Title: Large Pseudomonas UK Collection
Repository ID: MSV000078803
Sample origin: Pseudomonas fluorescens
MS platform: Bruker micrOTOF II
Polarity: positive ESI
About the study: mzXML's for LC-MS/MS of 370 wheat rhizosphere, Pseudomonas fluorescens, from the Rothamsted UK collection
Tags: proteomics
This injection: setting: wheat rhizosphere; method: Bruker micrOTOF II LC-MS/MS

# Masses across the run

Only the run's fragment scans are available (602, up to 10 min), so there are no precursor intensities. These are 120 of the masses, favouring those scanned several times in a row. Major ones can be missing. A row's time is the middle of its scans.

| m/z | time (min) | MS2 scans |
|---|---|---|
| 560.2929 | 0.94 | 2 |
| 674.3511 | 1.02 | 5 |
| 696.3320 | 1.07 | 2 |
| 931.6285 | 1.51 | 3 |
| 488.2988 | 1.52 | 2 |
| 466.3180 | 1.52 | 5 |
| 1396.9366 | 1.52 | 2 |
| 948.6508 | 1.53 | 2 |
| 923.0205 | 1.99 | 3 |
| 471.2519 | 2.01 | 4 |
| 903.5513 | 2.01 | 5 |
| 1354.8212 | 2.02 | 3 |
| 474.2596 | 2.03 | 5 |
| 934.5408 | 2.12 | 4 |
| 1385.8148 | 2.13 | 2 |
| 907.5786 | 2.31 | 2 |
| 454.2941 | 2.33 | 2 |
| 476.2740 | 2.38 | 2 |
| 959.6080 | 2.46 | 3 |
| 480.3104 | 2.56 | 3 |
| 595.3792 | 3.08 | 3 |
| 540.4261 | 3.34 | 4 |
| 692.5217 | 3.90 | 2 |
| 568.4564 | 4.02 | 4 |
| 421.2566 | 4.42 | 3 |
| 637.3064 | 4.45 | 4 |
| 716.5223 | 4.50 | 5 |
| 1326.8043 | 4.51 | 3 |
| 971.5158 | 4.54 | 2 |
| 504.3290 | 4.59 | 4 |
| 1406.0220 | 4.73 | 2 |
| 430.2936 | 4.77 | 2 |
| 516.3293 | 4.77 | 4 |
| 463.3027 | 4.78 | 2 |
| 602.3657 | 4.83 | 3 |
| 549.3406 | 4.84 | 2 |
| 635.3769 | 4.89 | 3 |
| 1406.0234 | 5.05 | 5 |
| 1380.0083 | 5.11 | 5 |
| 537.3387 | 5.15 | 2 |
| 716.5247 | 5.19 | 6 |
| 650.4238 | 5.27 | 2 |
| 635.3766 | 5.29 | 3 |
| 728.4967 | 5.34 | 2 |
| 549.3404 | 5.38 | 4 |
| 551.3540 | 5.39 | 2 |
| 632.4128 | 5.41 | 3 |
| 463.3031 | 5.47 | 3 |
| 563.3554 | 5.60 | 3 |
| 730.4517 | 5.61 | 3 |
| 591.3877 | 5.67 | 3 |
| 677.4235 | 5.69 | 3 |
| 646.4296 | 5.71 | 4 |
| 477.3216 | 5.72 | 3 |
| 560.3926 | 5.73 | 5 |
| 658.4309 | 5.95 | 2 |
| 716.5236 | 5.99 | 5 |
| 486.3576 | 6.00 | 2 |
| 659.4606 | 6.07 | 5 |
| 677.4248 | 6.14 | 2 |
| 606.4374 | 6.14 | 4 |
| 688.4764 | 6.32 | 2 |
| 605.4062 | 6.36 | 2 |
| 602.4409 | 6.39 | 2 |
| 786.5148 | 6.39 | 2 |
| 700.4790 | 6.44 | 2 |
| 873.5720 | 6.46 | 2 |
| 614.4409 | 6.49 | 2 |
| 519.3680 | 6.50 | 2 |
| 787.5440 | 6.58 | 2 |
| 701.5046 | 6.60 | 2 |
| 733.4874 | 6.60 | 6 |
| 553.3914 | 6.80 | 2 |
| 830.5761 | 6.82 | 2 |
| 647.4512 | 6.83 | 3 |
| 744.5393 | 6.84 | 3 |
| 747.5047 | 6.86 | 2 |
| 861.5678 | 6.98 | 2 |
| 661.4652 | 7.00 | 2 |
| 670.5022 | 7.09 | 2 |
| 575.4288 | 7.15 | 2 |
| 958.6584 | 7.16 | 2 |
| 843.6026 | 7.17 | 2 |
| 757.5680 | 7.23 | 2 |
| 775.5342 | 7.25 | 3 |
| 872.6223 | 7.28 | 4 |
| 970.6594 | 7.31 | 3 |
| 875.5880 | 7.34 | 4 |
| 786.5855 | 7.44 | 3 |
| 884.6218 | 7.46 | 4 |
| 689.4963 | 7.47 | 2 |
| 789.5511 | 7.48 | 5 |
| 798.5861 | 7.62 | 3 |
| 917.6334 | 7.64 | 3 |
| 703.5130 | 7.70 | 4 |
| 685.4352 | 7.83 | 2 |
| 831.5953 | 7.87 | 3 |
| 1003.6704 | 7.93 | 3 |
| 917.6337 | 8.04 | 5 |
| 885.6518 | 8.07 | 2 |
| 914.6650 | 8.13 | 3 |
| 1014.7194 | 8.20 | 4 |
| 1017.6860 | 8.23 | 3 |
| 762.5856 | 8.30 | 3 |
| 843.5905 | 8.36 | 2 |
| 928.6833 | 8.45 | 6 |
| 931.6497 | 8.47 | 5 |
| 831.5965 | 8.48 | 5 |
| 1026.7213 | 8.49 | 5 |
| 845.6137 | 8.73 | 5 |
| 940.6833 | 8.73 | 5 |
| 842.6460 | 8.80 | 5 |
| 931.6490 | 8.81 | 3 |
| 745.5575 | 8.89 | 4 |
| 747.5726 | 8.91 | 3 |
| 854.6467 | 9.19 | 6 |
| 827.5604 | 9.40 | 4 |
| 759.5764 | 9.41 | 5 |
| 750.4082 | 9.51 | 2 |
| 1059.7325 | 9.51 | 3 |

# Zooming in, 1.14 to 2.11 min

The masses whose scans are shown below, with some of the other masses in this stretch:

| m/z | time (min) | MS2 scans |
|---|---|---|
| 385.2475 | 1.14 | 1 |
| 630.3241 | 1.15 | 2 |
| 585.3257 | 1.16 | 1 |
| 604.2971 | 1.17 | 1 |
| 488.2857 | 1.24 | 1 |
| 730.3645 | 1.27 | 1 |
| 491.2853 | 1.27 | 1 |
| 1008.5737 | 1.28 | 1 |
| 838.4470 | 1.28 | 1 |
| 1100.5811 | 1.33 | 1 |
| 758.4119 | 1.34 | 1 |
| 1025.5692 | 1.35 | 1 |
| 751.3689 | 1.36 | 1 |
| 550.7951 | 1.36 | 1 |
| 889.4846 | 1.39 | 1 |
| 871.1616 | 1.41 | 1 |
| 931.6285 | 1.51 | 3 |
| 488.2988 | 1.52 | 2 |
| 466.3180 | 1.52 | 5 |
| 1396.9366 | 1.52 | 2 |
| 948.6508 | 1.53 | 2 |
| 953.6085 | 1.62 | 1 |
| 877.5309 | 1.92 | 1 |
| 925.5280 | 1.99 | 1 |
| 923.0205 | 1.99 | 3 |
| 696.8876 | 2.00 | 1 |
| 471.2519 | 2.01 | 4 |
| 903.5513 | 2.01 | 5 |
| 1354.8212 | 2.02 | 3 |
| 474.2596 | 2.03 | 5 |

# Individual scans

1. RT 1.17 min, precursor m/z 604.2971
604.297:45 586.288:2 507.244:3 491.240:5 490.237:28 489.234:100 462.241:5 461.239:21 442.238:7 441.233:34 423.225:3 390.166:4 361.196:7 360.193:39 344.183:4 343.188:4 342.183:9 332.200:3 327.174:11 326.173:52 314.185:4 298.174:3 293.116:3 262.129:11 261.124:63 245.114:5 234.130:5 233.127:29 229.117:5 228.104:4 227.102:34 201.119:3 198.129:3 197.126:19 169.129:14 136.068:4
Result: Tentatively beta-casochemotide-1, CC(C)C(NC(=O)C1CCCN1C(=O)C(N)Cc1ccc(O)cc1)C(=O)NC(CCC(=O)O)C(=O)N1CCCC1C(=O)O or a related isomer (C29H41N5O9, [M+H]+). Estimated probability 0.52. Class: Polypeptides.
Peak assignments:
- 233.127: C11H15N5O+•
- 245.114: C10H17N2O5+
- 261.124: C14H17N2O3+
- 390.166: C19H24N3O6+
- 441.233: C20H33N4O7+ loss of C9H9NO2
- 461.239: C23H33N4O6+ loss of C6H9NO3
- 489.234: C24H33N4O7+ loss of C5H9NO2
- 604.297: C29H42N5O9+ precursor
Candidates for C29H41N5O9 [M+H]+, with the chance of each:
- beta-casochemotide-1, CC(C)C(NC(=O)C1CCCN1C(=O)C(N)Cc1ccc(O)cc1)C(=O)NC(CCC(=O)O)C(=O)N1CCCC1C(=O)O 40%
- other 60%

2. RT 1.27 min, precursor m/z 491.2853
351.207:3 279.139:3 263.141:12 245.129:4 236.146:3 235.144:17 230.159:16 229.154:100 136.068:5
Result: Tentatively tyrosyl-l-valyl-l-prolyl-l-leucine, CC(C)CC(NC(=O)C1CCCN1C(=O)C(NC(=O)C(N)Cc1ccc(O)cc1)C(C)C)C(=O)O or a related isomer (C25H38N4O6, [M+H]+). Estimated probability 0.51.
Peak assignments:
- 229.154: C11H21N2O3+
- 235.144: C13H19N2O2+
- 263.141: C17H17N3+•
Candidates for C25H38N4O6 [M+H]+, with the chance of each:
- tyrosyl-l-valyl-l-prolyl-l-leucine, CC(C)CC(NC(=O)C1CCCN1C(=O)C(NC(=O)C(N)Cc1ccc(O)cc1)C(C)C)C(=O)O 28%
- CCC(C)C(NC(=O)C1CCCN1C(=O)C(NC(=O)C(N)Cc1ccc(O)cc1)C(C)C)C(=O)O (in silico) 7%
- other 65%

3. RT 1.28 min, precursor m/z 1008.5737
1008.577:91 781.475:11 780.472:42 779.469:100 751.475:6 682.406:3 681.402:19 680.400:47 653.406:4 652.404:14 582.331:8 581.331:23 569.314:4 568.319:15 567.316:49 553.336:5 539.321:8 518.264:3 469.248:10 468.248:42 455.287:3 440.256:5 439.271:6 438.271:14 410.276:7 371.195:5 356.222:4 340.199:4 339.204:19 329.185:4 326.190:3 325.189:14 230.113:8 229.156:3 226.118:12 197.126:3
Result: Tentatively CCC(C)C(NC(=O)C(CCC(=O)O)NC(=O)C(CC(C)C)NC(=O)C(CCC(N)=O)NC(=O)C1CCCN1C(=O)C(N)C(C)C)C(=O)NC(C(=O)N1CCCC1C(=O)NC(CC(N)=O)C(=O)O)C(C)C or a related isomer (C46H77N11O14, [M+H]+). Estimated probability 0.63.
Peak assignments:
- 226.118: C10H16N3O3+
- 230.113: C9H16N3O4+
- 356.222: C22H30NO3+
- 439.271: C25H35N4O3+
- 1008.577: C46H78N11O14+ precursor

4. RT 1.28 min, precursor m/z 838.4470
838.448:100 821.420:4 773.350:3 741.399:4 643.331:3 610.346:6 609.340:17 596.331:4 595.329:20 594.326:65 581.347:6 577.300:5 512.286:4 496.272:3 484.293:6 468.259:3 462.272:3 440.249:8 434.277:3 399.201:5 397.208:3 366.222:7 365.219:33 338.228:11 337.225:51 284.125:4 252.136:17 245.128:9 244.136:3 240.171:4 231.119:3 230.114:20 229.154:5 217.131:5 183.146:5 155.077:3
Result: Tentatively CCC(C)C(NC(=O)C1CCCN1C(=O)CNC(=O)C1CCCN1C(=O)C(Cc1ccccc1)NC(=O)C1CCCN1)C(=O)N1CCCC1C(=O)NC(CC(N)=O)C(=O)O or a related isomer (C41H59N9O10, [M+H]+). Estimated probability 0.52. Class: Peptidomimetics.
Peak assignments:
- 229.154: C11H21N2O3+
- 230.114: C9H16N3O4+
- 240.171: C12H22N3O2+
- 245.128: C14H17N2O2+
- 821.420: C41H57N8O10+ loss of NH3
- 838.448: C41H60N9O10+ precursor

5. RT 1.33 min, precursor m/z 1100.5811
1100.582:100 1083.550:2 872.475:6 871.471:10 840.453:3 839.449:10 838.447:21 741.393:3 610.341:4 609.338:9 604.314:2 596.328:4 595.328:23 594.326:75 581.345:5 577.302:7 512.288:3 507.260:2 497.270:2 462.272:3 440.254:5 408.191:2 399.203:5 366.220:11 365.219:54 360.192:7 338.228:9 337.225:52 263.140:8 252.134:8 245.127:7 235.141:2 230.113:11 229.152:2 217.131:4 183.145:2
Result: Composition C55H78N11O13+; not identified further. Estimated probability 0.98. Class: Carboxylic acids and derivatives.
Peak assignments:
- 230.113: C9H16N3O4+
- 252.134: C12H18N3O3+
- 263.140: C14H19N2O3+
- 1100.582: C55H78N11O13+ precursor

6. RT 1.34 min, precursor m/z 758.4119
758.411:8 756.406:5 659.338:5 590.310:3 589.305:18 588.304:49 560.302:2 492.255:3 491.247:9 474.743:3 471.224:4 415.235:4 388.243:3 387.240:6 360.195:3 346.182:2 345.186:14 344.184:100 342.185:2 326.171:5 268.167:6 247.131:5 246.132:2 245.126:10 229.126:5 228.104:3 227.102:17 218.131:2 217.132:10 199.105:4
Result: C37H56N7O10+; most likely C37H55N7O10 as [M+H]+. No structure assigned. Estimated probability 0.87. Class: Carboxylic acids and derivatives.
Peak assignments:
- 227.102: C10H15N2O4+
- 326.171: C15H24N3O5+
- 344.184: C16H22N7O2+
- 387.240: C21H31N4O3+
- 415.235: C22H31N4O4+
- 588.304: C29H42N5O8+ loss of C8H14N2O2
- 659.338: C32H47N6O9+ loss of C5H9NO
Candidates for C37H55N7O10 [M+H]+, with the chance of each:
- CC(NC(=O)C(N)C(C)C)C(=O)N1CCCC1C(=O)NC(Cc1ccccc1)C(=O)N1CCCC1C(=O)NC(CCC(=O)O)C(=O)NC(C(=O)O)C(C)C (in silico) 22%
- other 78%

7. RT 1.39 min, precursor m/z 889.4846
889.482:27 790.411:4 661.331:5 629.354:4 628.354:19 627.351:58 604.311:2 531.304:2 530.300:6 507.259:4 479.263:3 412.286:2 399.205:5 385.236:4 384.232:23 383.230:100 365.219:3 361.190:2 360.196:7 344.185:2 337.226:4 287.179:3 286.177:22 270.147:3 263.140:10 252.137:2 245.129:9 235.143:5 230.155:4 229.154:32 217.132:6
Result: Tentatively CCC(C)C(NC(=O)C1CCCN1C(=O)CNC(=O)C1CCCN1C(=O)C(Cc1ccccc1)NC(=O)C1CCCN1C(=O)C(Cc1ccc(O)cc1)NC(=O)C(N)C(C)C)C(=O)O or a related isomer (C46H64N8O10, [M+H]+). Estimated probability 0.51. Class: Carboxylic acids and derivatives.
Peak assignments:
- 245.129: C14H17N2O2+
- 263.140: C14H19N2O3+
- 360.196: C24H26NO2+
- 399.205: C22H23N8+
- 661.331: C30H45N8O9+
- 889.482: C46H65N8O10+ precursor
Candidates for C46H64N8O10 [M+H]+, with the chance of each:
- CCC(C)C(NC(=O)C1CCCN1C(=O)CNC(=O)C1CCCN1C(=O)C(Cc1ccccc1)NC(=O)C1CCCN1C(=O)C(Cc1ccc(O)cc1)NC(=O)C(N)C(C)C)C(=O)O 38%
- other 62%

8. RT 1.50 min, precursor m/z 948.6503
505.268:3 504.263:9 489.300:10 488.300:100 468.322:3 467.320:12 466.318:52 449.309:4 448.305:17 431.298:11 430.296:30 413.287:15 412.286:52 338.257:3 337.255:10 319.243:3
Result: Tentatively glycocholic acid, CC(CCC(=O)NCC(=O)O)C1CCC2C3C(O)CC4CC(O)CCC4(C)C3CC(O)C12C (C26H43NO6, [2M+NH4]+). This ion alone may not settle the call. Estimated probability 0.54.
Peak assignments:
- 412.286: C26H38NO3+
- 430.296: C26H40NO4+
- 448.305: C26H42NO5+
- 466.318: C26H44NO6+
- 488.300: C28H42NO6+
- 504.263: C33H34N3O2+

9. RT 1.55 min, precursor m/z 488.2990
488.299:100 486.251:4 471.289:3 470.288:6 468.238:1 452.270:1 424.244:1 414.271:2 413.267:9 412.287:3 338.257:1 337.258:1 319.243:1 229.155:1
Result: Elutes with scan 8, and together they fit one molecule, C26H43NO6, as [2M+NH4]+ there and [M+Na]+ here. Tentatively glycocholic acid, CC(CCC(=O)NCC(=O)O)C1CCC2C3C(O)CC4CC(O)CCC4(C)C3CC(O)C12C (C26H43NO6, [M+Na]+). Estimated probability 0.61. Class: Steroids and steroid derivatives.
Peak assignments:
- 319.243: C24H31+
- 337.258: C17H37O6+ loss of C9H6NNa
- 413.267: C24H38NaO4+ loss of C2H5NO2
- 470.288: C26H41NNaO5+ loss of H2O
- 488.299: C26H43NNaO6+ precursor
Candidates for C26H43NO6 [M+Na]+, with the chance of each:
- glycocholic acid, CC(CCC(=O)NCC(=O)O)C1CCC2C3C(O)CC4CC(O)CCC4(C)C3CC(O)C12C 61%
- CC(CCC(=O)NCC(=O)O)C1CCC2C3(O)CCC4CC(O)CCC4(C)C3CC(O)C12C 4%
- other 35%

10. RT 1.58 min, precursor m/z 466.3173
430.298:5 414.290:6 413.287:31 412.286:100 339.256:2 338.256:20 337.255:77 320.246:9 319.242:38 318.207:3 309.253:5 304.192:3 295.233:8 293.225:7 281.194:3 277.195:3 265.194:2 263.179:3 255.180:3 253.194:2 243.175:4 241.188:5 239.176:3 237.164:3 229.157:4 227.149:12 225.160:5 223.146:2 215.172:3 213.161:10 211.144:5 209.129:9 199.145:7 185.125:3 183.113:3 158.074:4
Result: Tentatively glycocholic acid, CC(CCC(=O)NCC(=O)O)C1CCC2C3C(O)CC4CC(O)CCC4(C)C3CC(O)C12C (C26H43NO6, [M+H]+).

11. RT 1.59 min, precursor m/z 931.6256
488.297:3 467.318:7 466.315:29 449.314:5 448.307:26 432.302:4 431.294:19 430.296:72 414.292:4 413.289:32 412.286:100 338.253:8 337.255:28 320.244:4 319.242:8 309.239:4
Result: Appears at about the same time as scan 10, and together they fit one molecule, C26H43NO6, as [M+H]+ there and [2M+H]+ here. The ion is then C52H87N2O12+.
Peak assignments:
- 319.242: C24H31+
- 338.253: C16H36NO6+
- 412.286: C26H38NO3+
- 430.296: C26H40NO4+
- 431.294: C30H39O2+
- 448.307: C26H42NO5+
- 466.315: C26H44NO6+

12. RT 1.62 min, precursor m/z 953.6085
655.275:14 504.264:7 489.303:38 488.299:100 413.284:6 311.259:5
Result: Tentatively glycocholic acid, CC(CCC(=O)NCC(=O)O)C1CCC2C3C(O)CC4CC(O)CCC4(C)C3CC(O)C12C (C26H43NO6, [2M+Na]+). This ion alone may not settle the call. Estimated probability 0.58.
Peak assignments:
- 311.259: C19H35O3+
- 413.284: C30H37O+
- 655.275: C33H44NaO12+

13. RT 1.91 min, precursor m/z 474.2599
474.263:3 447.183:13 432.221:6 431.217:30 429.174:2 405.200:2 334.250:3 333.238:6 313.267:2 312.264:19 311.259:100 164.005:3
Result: C21H42NNaO7P+; most likely C21H42NO7P as [M+Na]+. No structure assigned. Estimated probability 0.92. Class: Glycerophospholipids.
Peak assignments:
- 311.259: C19H35O3+ loss of C2H7NNaO4P
- 431.217: C19H37NaO7P+ loss of C2H5N
- 474.263: C21H42NNaO7P+ precursor

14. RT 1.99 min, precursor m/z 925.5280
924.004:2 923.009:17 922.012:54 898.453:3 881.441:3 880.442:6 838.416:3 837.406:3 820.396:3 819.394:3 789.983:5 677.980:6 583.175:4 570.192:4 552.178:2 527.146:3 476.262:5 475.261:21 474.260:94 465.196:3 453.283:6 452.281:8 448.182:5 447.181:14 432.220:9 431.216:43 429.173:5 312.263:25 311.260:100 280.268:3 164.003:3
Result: Comes out with scan 13, and the two masses fit one molecule, C21H42NO7P, as [M+Na]+ there and [2M+Na]+ here. Probably LPE 16:1, C21H42NO7P, as [2M+Na]+. This ion alone may not settle the call. Estimated probability 0.90.

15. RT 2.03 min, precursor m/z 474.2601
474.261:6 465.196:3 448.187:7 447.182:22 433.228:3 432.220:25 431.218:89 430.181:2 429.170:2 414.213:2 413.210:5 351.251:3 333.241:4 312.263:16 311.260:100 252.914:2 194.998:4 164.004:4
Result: Appears at about the same time as scan 14, and together they fit one molecule, C21H42NO7P, as [2M+Na]+ there and [M+Na]+ here. Tentatively the lipid LPE 16:1 (C21H42NO7P, [M+Na]+). Estimated probability 0.52.
Peak assignments:
- 333.241: C19H34NaO3+ loss of C2H8NO4P
- 431.218: C19H37NaO7P+ loss of C2H5N
- 474.261: C21H42NNaO7P+ precursor

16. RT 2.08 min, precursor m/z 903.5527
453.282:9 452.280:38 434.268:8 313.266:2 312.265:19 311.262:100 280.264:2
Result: Appears at about the same time as scan 13, and together they fit one molecule, C21H42NO7P, as [M+Na]+ there and [2M+H]+ here. That would make the ion C42H85N2O14P2+.
Peak assignments:
- 452.280: C28H38NO4+

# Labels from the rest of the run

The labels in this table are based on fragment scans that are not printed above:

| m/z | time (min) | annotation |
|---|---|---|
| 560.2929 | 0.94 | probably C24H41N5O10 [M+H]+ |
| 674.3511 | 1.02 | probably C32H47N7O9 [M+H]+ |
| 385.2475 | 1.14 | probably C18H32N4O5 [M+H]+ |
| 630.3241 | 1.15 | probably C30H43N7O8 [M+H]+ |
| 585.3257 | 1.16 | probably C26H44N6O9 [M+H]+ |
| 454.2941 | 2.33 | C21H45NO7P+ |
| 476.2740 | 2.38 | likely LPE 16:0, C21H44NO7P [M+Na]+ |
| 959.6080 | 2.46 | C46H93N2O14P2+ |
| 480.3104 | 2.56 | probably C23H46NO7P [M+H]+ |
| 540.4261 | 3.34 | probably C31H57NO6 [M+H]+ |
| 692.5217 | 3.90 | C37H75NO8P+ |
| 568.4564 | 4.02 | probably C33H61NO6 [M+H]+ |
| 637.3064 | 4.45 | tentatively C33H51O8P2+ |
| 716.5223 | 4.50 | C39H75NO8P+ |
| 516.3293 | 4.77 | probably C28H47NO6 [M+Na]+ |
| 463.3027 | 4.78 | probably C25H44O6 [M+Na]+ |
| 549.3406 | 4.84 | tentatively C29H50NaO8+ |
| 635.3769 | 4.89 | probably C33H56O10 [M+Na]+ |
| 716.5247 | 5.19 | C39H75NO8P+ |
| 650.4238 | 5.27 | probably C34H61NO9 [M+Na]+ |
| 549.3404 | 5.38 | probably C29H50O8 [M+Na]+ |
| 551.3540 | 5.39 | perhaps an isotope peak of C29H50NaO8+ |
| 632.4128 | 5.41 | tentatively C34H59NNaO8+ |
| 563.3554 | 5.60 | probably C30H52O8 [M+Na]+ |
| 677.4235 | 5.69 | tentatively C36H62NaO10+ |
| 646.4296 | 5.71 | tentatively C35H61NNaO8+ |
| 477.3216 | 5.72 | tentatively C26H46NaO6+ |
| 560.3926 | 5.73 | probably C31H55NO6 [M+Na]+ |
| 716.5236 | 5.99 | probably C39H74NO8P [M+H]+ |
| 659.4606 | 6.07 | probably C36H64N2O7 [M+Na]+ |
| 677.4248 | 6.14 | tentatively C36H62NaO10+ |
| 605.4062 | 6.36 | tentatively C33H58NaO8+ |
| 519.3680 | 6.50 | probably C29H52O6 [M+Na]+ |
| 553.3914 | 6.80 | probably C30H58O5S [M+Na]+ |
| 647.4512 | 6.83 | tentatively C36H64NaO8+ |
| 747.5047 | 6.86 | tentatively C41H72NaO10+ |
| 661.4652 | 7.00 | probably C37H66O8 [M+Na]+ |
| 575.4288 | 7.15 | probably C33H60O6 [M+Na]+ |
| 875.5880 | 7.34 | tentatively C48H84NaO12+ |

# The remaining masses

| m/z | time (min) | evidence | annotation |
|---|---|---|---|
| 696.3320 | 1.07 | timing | probably [M+Na]+ of the molecule that gives 674.3511 (C32H47N7O9) |
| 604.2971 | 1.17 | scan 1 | tentatively beta-casochemotide-1 or an isomer, C29H41N5O9 [M+H]+ |
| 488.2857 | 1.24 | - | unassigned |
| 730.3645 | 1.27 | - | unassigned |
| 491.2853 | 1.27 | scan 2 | tentatively tyrosyl-l-valyl-l-prolyl-l-leucine or an isomer, C25H38N4O6 [M+H]+ |
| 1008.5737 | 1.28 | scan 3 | tentatively CCC(C)C(NC(=O)C(CCC(=O)O)NC(=O)C(CC(C)C)NC(=O)C(CCC(N)=O)NC(=O)C1CCCN1C(=O)C(N)C(C)C)C(=O)NC(C(=O)N1CCCC1C(=O)NC(CC(N)=O)C(=O)O)C(C)C or an isomer, C46H77N11O14 [M+H]+ |
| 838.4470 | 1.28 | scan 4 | tentatively CCC(C)C(NC(=O)C1CCCN1C(=O)CNC(=O)C1CCCN1C(=O)C(Cc1ccccc1)NC(=O)C1CCCN1)C(=O)N1CCCC1C(=O)NC(CC(N)=O)C(=O)O or an isomer, C41H59N9O10 [M+H]+ |
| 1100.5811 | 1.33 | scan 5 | C55H78N11O13+ |
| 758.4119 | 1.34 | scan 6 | probably C37H55N7O10 [M+H]+ |
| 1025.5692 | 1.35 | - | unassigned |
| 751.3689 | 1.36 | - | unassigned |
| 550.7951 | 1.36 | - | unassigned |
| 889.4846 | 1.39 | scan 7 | tentatively CCC(C)C(NC(=O)C1CCCN1C(=O)CNC(=O)C1CCCN1C(=O)C(Cc1ccccc1)NC(=O)C1CCCN1C(=O)C(Cc1ccc(O)cc1)NC(=O)C(N)C(C)C)C(=O)O or an isomer, C46H64N8O10 [M+H]+ |
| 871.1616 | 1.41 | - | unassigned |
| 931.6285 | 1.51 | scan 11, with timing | probably [2M+H]+ of the molecule that gives 466.3180 (tentatively glycocholic acid) |
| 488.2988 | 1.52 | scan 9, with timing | probably [M+Na]+ of the molecule that gives 466.3180 (tentatively glycocholic acid) |
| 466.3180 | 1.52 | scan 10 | tentatively glycocholic acid, C26H43NO6 [M+H]+ |
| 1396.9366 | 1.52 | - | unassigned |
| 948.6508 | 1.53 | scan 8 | tentatively glycocholic acid, C26H43NO6 [2M+NH4]+ |
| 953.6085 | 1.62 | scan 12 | tentatively glycocholic acid, C26H43NO6 [2M+Na]+ |
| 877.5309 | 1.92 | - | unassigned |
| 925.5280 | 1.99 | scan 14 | likely LPE 16:1, C21H42NO7P [2M+Na]+ |
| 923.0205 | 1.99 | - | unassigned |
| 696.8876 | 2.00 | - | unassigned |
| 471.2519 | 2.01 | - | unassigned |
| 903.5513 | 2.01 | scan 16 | tentatively C42H85N2O14P2+ |
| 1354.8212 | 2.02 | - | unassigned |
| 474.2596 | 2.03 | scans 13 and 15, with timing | probably [M+Na]+ of the molecule that gives 925.5280 (likely LPE 16:1) |
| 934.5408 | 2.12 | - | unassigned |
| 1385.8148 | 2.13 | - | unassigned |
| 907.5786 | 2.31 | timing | probably [2M+H]+ of the molecule that gives 476.2740 (likely LPE 16:0) |
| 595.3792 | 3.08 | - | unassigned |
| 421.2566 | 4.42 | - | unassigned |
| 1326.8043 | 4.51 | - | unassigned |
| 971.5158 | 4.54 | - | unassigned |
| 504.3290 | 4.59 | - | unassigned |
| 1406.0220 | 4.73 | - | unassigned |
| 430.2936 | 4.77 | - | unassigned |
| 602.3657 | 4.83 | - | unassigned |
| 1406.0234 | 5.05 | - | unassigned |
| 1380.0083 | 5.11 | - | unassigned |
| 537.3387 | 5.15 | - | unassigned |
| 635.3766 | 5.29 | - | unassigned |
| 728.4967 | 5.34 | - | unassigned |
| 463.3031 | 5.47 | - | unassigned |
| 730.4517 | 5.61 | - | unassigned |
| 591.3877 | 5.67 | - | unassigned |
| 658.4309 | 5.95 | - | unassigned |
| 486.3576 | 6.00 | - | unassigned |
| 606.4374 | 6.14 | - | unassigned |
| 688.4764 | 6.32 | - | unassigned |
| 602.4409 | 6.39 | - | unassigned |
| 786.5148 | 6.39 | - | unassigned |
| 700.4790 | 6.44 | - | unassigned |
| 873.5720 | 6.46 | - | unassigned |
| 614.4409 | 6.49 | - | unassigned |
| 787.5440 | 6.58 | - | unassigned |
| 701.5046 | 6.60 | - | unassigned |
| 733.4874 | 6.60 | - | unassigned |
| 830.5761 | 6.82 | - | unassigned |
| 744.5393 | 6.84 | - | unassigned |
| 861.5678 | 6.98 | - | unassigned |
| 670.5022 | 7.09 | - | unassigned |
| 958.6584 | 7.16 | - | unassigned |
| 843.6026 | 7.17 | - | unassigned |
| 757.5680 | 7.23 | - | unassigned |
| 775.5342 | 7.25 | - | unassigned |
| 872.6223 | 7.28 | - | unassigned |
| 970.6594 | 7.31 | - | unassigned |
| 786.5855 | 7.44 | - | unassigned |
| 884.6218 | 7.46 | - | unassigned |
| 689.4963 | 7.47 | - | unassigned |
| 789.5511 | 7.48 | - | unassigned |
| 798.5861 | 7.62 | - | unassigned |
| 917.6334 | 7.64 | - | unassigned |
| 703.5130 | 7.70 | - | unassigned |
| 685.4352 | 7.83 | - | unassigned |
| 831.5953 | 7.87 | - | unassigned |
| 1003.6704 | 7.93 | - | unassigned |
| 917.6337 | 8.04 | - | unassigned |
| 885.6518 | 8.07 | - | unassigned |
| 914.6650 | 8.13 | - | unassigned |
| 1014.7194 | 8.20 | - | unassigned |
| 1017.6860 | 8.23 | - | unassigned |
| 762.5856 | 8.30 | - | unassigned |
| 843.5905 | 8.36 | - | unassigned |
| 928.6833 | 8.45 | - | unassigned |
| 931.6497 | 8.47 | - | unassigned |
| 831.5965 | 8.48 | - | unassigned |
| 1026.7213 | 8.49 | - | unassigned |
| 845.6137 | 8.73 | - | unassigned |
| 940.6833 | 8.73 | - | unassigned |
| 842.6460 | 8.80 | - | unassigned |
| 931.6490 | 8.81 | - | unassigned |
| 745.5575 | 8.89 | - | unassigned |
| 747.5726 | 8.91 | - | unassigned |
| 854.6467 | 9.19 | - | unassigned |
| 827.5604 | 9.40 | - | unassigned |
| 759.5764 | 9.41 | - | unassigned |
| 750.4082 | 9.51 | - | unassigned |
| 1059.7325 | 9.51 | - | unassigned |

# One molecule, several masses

- At 1.02 min, 2 masses probably come from one molecule, C32H47N7O9: 674.3511 [M+H]+ and 696.3320 [M+Na]+.
- At 1.52 min, 3 masses probably come from one molecule, tentatively glycocholic acid (C26H43NO6): 466.3180 [M+H]+, 488.2988 [M+Na]+ and 931.6285 [2M+H]+.
- At 1.99 min, 2 masses probably come from one molecule, likely LPE 16:1 (C21H42NO7P): 925.5280 [2M+Na]+ and 474.2596 [M+Na]+.
- At 2.38 min, 2 masses probably come from one molecule, likely LPE 16:0 (C21H44NO7P): 476.2740 [M+Na]+ and 907.5786 [2M+H]+.